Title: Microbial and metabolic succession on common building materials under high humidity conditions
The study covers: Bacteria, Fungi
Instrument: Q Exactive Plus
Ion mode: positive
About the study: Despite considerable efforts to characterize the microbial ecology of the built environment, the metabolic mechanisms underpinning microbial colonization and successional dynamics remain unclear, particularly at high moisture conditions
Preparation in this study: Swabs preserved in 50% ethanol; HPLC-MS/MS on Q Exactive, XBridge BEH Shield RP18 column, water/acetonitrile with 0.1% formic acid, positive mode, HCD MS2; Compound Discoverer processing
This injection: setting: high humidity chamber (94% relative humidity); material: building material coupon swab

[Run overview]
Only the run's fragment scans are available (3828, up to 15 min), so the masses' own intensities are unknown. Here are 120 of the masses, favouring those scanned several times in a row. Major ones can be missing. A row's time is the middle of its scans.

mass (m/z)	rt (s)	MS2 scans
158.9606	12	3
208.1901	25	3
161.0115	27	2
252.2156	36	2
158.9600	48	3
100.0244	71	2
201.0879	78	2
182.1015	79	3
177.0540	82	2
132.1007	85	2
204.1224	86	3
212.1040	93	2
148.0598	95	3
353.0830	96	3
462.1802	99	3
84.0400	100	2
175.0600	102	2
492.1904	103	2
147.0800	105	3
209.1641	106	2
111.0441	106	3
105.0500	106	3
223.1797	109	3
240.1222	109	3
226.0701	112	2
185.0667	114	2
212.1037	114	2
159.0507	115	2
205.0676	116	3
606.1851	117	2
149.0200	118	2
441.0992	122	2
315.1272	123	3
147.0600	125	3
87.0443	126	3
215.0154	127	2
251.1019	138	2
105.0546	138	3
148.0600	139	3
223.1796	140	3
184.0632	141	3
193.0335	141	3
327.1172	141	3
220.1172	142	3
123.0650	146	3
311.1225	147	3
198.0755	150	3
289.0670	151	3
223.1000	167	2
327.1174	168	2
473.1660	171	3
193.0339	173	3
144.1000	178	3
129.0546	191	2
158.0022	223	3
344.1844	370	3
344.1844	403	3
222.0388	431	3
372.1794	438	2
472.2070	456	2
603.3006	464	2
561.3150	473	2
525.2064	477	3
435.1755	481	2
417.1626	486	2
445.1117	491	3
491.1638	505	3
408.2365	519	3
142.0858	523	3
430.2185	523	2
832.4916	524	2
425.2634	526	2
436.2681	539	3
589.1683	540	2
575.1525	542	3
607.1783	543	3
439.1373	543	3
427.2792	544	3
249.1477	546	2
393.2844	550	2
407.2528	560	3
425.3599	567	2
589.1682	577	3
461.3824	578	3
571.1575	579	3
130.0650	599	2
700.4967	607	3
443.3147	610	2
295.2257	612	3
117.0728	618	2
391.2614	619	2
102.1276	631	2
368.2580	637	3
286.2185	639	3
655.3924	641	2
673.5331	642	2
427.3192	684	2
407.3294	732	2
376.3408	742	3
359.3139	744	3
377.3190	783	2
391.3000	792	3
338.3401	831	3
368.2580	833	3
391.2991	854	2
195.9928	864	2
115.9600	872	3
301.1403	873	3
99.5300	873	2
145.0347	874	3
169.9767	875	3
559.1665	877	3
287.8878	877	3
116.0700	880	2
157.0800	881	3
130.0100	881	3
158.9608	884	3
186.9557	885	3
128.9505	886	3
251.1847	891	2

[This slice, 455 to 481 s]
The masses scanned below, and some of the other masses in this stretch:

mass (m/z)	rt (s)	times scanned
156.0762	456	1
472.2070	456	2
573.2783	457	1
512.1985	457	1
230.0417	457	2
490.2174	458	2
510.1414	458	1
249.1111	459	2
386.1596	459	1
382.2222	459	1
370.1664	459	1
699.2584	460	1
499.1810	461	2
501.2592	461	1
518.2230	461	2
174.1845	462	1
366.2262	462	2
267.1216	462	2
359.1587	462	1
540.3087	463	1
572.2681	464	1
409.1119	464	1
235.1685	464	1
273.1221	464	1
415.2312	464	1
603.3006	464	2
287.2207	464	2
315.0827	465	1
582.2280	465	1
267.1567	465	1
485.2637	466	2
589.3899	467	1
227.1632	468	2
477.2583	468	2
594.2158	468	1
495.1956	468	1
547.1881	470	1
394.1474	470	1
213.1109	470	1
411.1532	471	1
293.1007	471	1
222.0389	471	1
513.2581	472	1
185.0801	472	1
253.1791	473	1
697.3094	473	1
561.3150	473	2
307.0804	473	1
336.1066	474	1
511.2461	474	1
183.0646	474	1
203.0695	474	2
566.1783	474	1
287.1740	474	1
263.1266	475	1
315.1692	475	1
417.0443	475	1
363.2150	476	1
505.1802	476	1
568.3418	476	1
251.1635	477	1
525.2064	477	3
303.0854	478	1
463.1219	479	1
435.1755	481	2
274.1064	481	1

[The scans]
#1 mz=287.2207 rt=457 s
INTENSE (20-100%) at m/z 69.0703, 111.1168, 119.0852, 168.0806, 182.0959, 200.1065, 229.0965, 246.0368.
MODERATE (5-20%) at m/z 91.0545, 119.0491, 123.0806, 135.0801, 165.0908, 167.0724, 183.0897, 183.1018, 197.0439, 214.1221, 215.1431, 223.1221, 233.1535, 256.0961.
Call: Best ion formula, uncertain: C16H31O4+. Some main peaks are unassigned, so the spectrum may be mixed.

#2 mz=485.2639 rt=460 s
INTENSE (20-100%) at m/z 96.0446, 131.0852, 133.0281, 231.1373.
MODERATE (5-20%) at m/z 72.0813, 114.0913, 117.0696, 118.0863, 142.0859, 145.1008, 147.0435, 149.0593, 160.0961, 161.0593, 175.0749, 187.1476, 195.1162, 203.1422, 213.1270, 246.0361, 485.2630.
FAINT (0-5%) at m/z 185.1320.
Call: Small ions: 145.1008 C11H13+, 131.0852 C10H11+, 118.0863 C5H12NO2+, 117.0696 C9H9+, 114.0913 C6H12NO+, 96.0446 C5H6NO+, 72.0813 C4H10N+. Formula candidates: C27H37N2O6+, score 0.22.

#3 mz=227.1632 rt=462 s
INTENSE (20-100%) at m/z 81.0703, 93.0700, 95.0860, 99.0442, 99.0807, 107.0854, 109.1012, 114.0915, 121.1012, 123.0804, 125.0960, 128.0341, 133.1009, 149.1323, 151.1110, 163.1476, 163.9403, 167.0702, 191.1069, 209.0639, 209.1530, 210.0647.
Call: Ion C13H23O3+, likely [M+H]+ of C13H22O3; structure open.
Peak assignments: 81.0703 C6H9+; 93.0700 C7H9+; 95.0860 C7H11+; 99.0442 C5H7O2+; 99.0807 C6H11O+; 107.0854 C8H11+; 109.1012 C8H13+; 121.1012 C9H13+; 123.0804 C8H11O+; 125.0960 C8H13O+; 133.1009 C10H13+; 149.1323 C11H17+ loss of C2H6O3; 151.1110 C10H15O+ loss of C3H8O2; 163.1476 C12H19+ loss of CH2O2 + H2O; 209.1530 C13H21O2+ loss of H2O

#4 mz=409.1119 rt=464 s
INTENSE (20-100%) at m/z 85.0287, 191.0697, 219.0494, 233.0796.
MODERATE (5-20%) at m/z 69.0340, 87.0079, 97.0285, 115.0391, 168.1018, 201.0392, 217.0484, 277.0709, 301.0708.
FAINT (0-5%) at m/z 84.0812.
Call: Ion C19H21O10+, likely [M+H]+ of C19H20O10; structure open.
Peak assignments: 69.0340 C4H5O+; 85.0287 C4H5O2+; 87.0079 C3H3O3+; 97.0285 C5H5O2+; 115.0391 C5H7O3+; 191.0697 C11H11O3+; 201.0392 C8H9O6+; 217.0484 C12H9O4+; 219.0494 C8H11O7+; 233.0796 C13H13O4+; 277.0709 C14H13O6+; 301.0708 C16H13O6+

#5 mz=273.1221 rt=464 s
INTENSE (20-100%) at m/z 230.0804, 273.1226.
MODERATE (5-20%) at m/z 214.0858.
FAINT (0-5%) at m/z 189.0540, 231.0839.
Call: Ion C15H17N2O3+, likely [M+H]+ of C15H16N2O3; structure open.
Peak assignments: 189.0540 C11H9O3+ loss of C4H8N2; 214.0858 C13H12NO2+ loss of C2H5NO; 230.0804 C13H12NO3+ loss of C2H5N; 273.1226 precursor

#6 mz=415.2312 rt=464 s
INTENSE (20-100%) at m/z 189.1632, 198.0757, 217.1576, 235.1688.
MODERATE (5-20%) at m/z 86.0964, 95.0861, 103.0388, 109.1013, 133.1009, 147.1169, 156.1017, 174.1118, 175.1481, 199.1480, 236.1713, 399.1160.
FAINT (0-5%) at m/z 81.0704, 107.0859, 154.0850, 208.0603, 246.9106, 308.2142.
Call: Ion C21H35O8+, likely [M+H]+ of C21H34O8; structure open.
Peak assignments: 81.0704 C6H9+; 95.0861 C7H11+; 103.0388 C4H7O3+; 107.0859 C8H11+; 109.1013 C8H13+; 133.1009 C10H13+; 147.1169 C11H15+; 175.1481 C13H19+; 189.1632 C14H21+; 199.1480 C15H19+; 217.1576 C15H21O+; 235.1688 C15H23O2+

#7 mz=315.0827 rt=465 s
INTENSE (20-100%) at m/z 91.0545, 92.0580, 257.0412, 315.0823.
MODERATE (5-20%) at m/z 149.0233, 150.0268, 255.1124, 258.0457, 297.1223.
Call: Ion C15H16NaO6+, likely [M+Na]+ of C15H16O6; structure open.
Peak assignments: 91.0545 C7H7+; 149.0233 C8H5O3+; 257.0412 C12H10NaO5+ loss of C3H6O; 315.0823 precursor

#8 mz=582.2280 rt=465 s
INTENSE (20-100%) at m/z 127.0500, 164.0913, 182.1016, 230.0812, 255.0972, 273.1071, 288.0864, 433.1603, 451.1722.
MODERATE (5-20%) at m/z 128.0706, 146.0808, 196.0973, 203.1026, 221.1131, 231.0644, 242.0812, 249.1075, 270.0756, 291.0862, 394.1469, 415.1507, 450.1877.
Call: Small ions: 146.0808 C6H12NO3+, 128.0706 C6H10NO2+, 127.0500 C5H7N2O2+. Formula candidates: C26H36N3O12+, score 0.12.

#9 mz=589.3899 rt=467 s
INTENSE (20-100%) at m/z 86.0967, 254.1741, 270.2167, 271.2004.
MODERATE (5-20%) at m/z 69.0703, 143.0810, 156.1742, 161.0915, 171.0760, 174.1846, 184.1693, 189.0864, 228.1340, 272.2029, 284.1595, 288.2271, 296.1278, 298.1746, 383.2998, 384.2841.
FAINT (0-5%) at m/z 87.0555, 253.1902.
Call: Ion C27H53N6O8+, likely [M+H]+ of C27H52N6O8; structure open.
Peak assignments: 69.0703 C5H9+; 86.0967 C5H12N+; 87.0555 C3H7N2O+; 143.0810 C6H11N2O2+; 156.1742 C10H22N+; 161.0915 C6H13N2O3+; 171.0760 C7H11N2O3+; 174.1846 C10H24NO+; 184.1693 C11H22NO+; 189.0864 C7H13N2O4+; 228.1340 C10H18N3O3+; 253.1902 C14H25N2O2+; 254.1741 C14H24NO3+; 270.2167 C14H28N3O2+; 284.1595 C13H22N3O4+; 288.2271 C14H30N3O3+; 296.1278 C18H18NO3+; 383.2998 C20H39N4O3+

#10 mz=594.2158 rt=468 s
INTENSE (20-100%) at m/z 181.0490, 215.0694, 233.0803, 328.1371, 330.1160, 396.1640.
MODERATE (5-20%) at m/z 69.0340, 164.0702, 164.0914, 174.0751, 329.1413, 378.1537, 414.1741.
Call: Best ion formula, uncertain: C28H36NO13+.
Peak assignments: 69.0340 C4H5O+; 164.0702 C9H10NO2+; 164.0914 C6H14NO4+; 174.0751 C7H12NO4+; 181.0490 C9H9O4+; 215.0694 C13H11O3+; 233.0803 C13H13O4+; 378.1537 C19H24NO7+; 396.1640 C19H26NO8+; 414.1741 C19H28NO9+

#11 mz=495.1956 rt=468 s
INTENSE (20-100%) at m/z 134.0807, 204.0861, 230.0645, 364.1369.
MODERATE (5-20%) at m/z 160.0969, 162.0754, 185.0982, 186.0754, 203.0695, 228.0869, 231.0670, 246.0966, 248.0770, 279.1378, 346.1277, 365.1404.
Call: Small ions: 160.0969 C7H14NO3+, 134.0807 C5H12NO3+.

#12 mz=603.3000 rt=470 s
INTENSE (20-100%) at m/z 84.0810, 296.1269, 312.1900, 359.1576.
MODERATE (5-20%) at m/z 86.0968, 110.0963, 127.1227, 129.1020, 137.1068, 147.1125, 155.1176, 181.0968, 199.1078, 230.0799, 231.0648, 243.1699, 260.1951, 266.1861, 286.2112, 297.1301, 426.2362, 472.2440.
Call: Small ions: 147.1125 C6H15N2O2+, 137.1068 C8H13N2+, 127.1227 C7H15N2+, 110.0963 C7H12N+, 86.0968 C5H12N+, 84.0810 C5H10N+. Possible markers: 84.0810 (lysine or pipecolate immonium).

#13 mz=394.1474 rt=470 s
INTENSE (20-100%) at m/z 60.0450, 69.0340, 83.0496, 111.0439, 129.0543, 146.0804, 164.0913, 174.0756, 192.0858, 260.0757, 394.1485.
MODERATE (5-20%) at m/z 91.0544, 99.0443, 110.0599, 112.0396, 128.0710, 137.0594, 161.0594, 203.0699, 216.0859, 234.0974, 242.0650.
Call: Best ion formula, uncertain: C19H24NO8+.
Peak assignments: 60.0450 C2H6NO+; 69.0340 C4H5O+; 83.0496 C5H7O+; 91.0544 C7H7+; 99.0443 C5H7O2+; 110.0599 C6H8NO+; 111.0439 C6H7O2+; 112.0396 C5H6NO2+; 128.0710 C6H10NO2+; 129.0543 C6H9O3+; 137.0594 C8H9O2+; 146.0804 C6H12NO3+; 161.0594 C10H9O2+; 164.0913 C6H14NO4+; 174.0756 C7H12NO4+; 192.0858 C7H14NO5+; 203.0699 C12H11O3+; 216.0859 C9H14NO5+; 234.0974 C9H16NO6+; 242.0650 C10H12NO6+; 260.0757 C10H14NO7+; 394.1485 precursor

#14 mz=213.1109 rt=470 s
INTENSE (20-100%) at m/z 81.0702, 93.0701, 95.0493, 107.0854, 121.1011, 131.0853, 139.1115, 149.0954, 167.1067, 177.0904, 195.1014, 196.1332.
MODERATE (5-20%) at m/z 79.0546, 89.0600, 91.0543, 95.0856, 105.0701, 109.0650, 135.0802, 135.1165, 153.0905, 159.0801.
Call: Ion formula C11H17O4+; adduct and structure open.
Peak assignments: 79.0546 C6H7+; 81.0702 C6H9+; 89.0600 C4H9O2+; 91.0543 C7H7+; 93.0701 C7H9+; 95.0493 C6H7O+; 95.0856 C7H11+; 105.0701 C8H9+; 107.0854 C8H11+; 109.0650 C7H9O+; 121.1011 C9H13+ loss of C2H4O4; 131.0853 C10H11+; 135.0802 C9H11O+ loss of C2H6O3; 135.1165 C10H15+ loss of CH2O4; 139.1115 C9H15O+ loss of C2H2O3; 149.0954 C10H13O+ loss of CH2O2 + H2O; 153.0905 C9H13O2+ loss of C2H4O2; 159.0801 C11H11O+ loss of 3 H2O; 167.1067 C10H15O2+ loss of CH2O2; 177.0904 C11H13O2+ loss of 2 H2O; 195.1014 C11H15O3+ loss of H2O

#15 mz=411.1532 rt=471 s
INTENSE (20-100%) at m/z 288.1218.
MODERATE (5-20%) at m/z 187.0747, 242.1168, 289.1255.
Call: Formula candidates: C14H27N4O8S+, score 0.12.

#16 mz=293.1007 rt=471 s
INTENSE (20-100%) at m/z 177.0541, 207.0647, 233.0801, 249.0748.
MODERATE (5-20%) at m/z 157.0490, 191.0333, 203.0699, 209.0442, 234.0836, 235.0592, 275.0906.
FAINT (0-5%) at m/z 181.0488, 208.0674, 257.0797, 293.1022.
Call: Ion C15H17O6+, likely [M+H]+ of C15H16O6; structure open.
Peak assignments: 157.0490 C7H9O4+; 177.0541 C10H9O3+; 181.0488 C9H9O4+; 191.0333 C10H7O4+; 203.0699 C12H11O3+ loss of C3H6O3; 207.0647 C11H11O4+ loss of C4H6O2; 209.0442 C10H9O5+ loss of C5H8O; 233.0801 C13H13O4+ loss of C2H4O2; 235.0592 C12H11O5+ loss of C3H6O; 249.0748 C13H13O5+ loss of C2H4O; 257.0797 C15H13O4+ loss of 2 H2O; 275.0906 C15H15O5+ loss of H2O; 293.1022 precursor

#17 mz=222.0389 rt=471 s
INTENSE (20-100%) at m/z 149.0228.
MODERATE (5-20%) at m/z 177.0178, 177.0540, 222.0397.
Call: Best ion formula, uncertain: C10H8NO5+.
Peak assignments: 149.0228 C8H5O3+ loss of C2H3NO2; 177.0178 C9H5O4+ loss of CH3NO; 222.0397 precursor

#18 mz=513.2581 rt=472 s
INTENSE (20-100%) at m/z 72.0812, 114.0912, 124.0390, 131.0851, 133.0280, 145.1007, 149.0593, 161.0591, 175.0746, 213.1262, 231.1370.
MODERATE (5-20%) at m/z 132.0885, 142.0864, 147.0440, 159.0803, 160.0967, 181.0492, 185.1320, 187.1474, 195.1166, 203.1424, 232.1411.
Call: Small ions: 160.0967 C7H14NO3+, 145.1007 C11H13+, 142.0864 C7H12NO2+, 131.0851 C10H11+, 114.0912 C6H12NO+, 72.0812 C4H10N+. Formula candidates: C28H37N2O7+, score 0.39.

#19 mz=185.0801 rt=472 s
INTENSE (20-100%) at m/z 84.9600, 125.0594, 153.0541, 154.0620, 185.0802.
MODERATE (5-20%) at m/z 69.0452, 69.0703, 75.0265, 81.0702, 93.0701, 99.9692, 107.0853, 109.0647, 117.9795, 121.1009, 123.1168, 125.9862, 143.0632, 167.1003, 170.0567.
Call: Ion C9H13O4+, likely [M+H]+ of C9H12O4; structure open.
Peak assignments: 69.0703 C5H9+; 81.0702 C6H9+; 93.0701 C7H9+ loss of C2H4O4; 107.0853 C8H11+ loss of CH2O4; 109.0647 C7H9O+ loss of C2H4O3; 125.0594 C7H9O2+ loss of C2H4O2; 153.0541 C8H9O3+ loss of CH4O; 154.0620 C8H10O3+•; 170.0567 C8H10O4+•; 185.0802 precursor

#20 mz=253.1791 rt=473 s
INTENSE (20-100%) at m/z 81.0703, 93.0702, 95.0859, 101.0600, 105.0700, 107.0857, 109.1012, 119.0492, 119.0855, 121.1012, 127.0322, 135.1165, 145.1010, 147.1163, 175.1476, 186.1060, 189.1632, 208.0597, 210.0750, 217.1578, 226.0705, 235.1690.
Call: Ion C15H25O3+, likely [M+H]+ of C15H24O3; structure open.
Peak assignments: 81.0703 C6H9+; 93.0702 C7H9+; 95.0859 C7H11+; 101.0600 C5H9O2+; 105.0700 C8H9+; 107.0857 C8H11+; 109.1012 C8H13+; 119.0492 C8H7O+; 119.0855 C9H11+; 121.1012 C9H13+; 135.1165 C10H15+; 147.1163 C11H15+; 175.1476 C13H19+ loss of C2H6O3; 189.1632 C14H21+ loss of CH2O2 + H2O; 217.1578 C15H21O+ loss of 2 H2O; 235.1690 C15H23O2+ loss of H2O

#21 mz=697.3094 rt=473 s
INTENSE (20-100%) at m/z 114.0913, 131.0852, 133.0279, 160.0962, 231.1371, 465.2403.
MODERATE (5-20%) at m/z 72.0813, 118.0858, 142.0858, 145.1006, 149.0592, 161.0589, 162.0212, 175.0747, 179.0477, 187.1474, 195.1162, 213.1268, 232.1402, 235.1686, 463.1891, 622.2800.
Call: Small ions: 145.1006 C11H13+, 131.0852 C10H11+, 118.0858 C5H12NO2+, 114.0913 C6H12NO+, 72.0813 C4H10N+.

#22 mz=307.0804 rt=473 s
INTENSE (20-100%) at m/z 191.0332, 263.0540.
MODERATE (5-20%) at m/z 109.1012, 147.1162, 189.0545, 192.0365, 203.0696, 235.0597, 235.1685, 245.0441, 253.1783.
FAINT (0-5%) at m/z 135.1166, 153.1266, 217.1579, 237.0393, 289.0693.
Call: Ion formula C15H15O7+; adduct and structure open.
Peak assignments: 189.0545 C11H9O3+; 191.0332 C10H7O4+; 203.0696 C12H11O3+; 235.0597 C12H11O5+ loss of C3H4O2; 237.0393 C11H9O6+ loss of C4H6O; 245.0441 C13H9O5+ loss of C2H6O2; 263.0540 C13H11O6+ loss of C2H4O; 289.0693 C15H13O6+ loss of H2O

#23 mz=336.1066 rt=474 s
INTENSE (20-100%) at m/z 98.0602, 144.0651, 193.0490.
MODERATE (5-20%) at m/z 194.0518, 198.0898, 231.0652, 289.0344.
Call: Best ion formula, uncertain: C16H18NO7+.
Peak assignments: 98.0602 C5H8NO+; 144.0651 C6H10NO3+; 193.0490 C10H9O4+; 231.0652 C13H11O4+

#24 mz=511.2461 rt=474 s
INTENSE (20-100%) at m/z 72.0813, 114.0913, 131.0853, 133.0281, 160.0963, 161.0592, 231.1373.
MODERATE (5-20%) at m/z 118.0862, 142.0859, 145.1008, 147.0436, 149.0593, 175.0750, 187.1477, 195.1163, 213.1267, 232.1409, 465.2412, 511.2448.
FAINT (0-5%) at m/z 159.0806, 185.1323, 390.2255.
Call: Ion C25H39N2O7S+, likely [M+H]+ of C25H38N2O7S; structure open.
Peak assignments: 72.0813 C4H10N+; 114.0913 C6H12NO+; 118.0862 C5H12NO2+; 131.0853 C10H11+; 133.0281 C8H5O2+; 142.0859 C7H12NO2+; 145.1008 C11H13+; 147.0436 C9H7O2+; 149.0593 C9H9O2+; 159.0806 C11H11O+; 160.0963 C7H14NO3+; 161.0592 C10H9O2+; 175.0750 C11H11O2+; 185.1323 C14H17+; 187.1477 C14H19+; 213.1267 C15H17O+; 231.1373 C15H19O2+; 390.2255 C22H32NO5+; 465.2412 C24H37N2O5S+ loss of CH2O2; 511.2448 precursor

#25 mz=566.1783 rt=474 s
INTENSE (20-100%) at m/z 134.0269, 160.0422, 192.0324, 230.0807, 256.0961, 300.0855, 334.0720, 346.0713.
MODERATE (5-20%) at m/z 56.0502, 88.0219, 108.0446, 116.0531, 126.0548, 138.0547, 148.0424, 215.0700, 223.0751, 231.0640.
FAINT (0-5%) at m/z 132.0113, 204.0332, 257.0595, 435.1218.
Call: Small ions: 126.0548 C6H8NO2+, 108.0446 C6H6NO+, 56.0502 C3H6N+. Formula candidates: C25H32N3O10S+, score 0.08.

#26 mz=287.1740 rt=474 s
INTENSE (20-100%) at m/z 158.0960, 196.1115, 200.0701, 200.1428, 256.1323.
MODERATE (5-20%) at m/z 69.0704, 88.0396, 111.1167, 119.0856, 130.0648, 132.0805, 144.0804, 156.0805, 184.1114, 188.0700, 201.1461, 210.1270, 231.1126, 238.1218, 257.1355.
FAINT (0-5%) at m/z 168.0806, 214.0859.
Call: Ion C17H23N2O2+, likely [M+H]+ of C17H22N2O2; structure open.
Peak assignments: 69.0704 C5H9+; 88.0396 C3H6NO2+; 111.1167 C8H15+; 119.0856 C9H11+; 130.0648 C9H8N+; 132.0805 C9H10N+; 144.0804 C10H10N+; 156.0805 C11H10N+; 158.0960 C11H12N+; 168.0806 C12H10N+; 184.1114 C13H14N+; 188.0700 C11H10NO2+ loss of C6H13N; 196.1115 C14H14N+ loss of C3H9NO2; 200.0701 C12H10NO2+ loss of C5H13N; 200.1428 C14H18N+ loss of C3H5NO2; 210.1270 C15H16N+ loss of C2H7NO2; 214.0859 C13H12NO2+ loss of C4H11N; 231.1126 C13H15N2O2+ loss of C4H8; 238.1218 C16H16NO+; 256.1323 C16H18NO2+ loss of CH5N
Candidates for C17H22N2O2 [M+H]+, with the chance of each: CNC(Cc1c[nH]c2cccc(CC=C(C)C)c12)C(=O)O 0.27; CC(C)=CCC12CC(C(=O)O)N(C)C1Nc1ccccc12 (in silico) 0.05; something else 0.68

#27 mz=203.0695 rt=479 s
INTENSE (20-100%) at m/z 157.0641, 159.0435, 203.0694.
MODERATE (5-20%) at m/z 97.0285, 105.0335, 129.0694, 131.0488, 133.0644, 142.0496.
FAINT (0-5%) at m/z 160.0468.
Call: Ion formula C12H11O3+; adduct and structure open.
Peak assignments: 97.0285 C5H5O2+; 105.0335 C7H5O+ loss of C5H6O2; 129.0694 C10H9+ loss of C2H2O3; 131.0488 C9H7O+ loss of C3H4O2; 133.0644 C9H9O+ loss of C3H2O2; 157.0641 C11H9O+ loss of CH2O2; 159.0435 C10H7O2+ loss of C2H4O; 203.0694 precursor

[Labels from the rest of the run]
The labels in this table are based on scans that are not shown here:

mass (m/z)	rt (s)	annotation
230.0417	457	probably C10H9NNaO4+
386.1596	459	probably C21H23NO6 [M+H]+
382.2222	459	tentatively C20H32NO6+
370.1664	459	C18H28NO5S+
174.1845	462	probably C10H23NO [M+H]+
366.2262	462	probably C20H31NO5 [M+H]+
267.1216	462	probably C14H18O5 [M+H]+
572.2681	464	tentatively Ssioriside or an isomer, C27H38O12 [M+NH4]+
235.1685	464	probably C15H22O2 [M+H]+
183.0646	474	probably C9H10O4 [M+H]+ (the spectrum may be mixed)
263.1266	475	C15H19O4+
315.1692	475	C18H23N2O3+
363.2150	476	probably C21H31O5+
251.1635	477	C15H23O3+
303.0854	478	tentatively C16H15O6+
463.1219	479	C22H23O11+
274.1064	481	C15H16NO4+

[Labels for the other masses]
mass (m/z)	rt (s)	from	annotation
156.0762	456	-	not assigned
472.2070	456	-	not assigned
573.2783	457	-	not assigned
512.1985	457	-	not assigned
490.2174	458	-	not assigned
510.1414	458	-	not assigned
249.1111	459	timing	probably [M+H-H2O]+ of the molecule that gives 267.1216 (C14H18O5)
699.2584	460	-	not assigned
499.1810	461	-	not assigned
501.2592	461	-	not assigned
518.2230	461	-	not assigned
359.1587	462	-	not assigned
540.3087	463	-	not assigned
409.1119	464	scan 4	probably C19H20O10 [M+H]+
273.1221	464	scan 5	probably C15H16N2O3 [M+H]+
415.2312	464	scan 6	probably C21H34O8 [M+H]+
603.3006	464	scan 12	not assigned
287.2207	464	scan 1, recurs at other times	tentatively C16H31O4+ (the spectrum may be mixed) (perhaps background, or a peak's tail)
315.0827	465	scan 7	probably C15H16O6 [M+Na]+
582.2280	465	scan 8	not assigned
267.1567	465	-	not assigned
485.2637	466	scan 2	not assigned
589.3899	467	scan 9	probably C27H52N6O8 [M+H]+
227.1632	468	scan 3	probably C13H22O3 [M+H]+
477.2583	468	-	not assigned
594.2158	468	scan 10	tentatively C28H36NO13+
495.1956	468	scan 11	not assigned
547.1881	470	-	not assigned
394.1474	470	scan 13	tentatively C19H24NO8+
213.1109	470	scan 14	C11H17O4+
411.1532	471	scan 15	not assigned
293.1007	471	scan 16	probably C15H16O6 [M+H]+
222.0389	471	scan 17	tentatively C10H8NO5+
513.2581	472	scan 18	not assigned
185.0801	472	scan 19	probably C9H12O4 [M+H]+
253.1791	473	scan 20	probably C15H24O3 [M+H]+
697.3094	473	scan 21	not assigned
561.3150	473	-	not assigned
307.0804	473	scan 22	C15H15O7+
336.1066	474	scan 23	tentatively C16H18NO7+
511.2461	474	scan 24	probably C25H38N2O7S [M+H]+
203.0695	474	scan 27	C12H11O3+
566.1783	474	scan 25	not assigned
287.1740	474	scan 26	probably C17H22N2O2 [M+H]+
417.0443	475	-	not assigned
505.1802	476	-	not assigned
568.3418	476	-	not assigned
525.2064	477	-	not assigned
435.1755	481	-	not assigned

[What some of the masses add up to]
- At 462 s, 2 masses probably come from one molecule, C14H18O5: 267.1216 [M+H]+ and 249.1111 [M+H-H2O]+.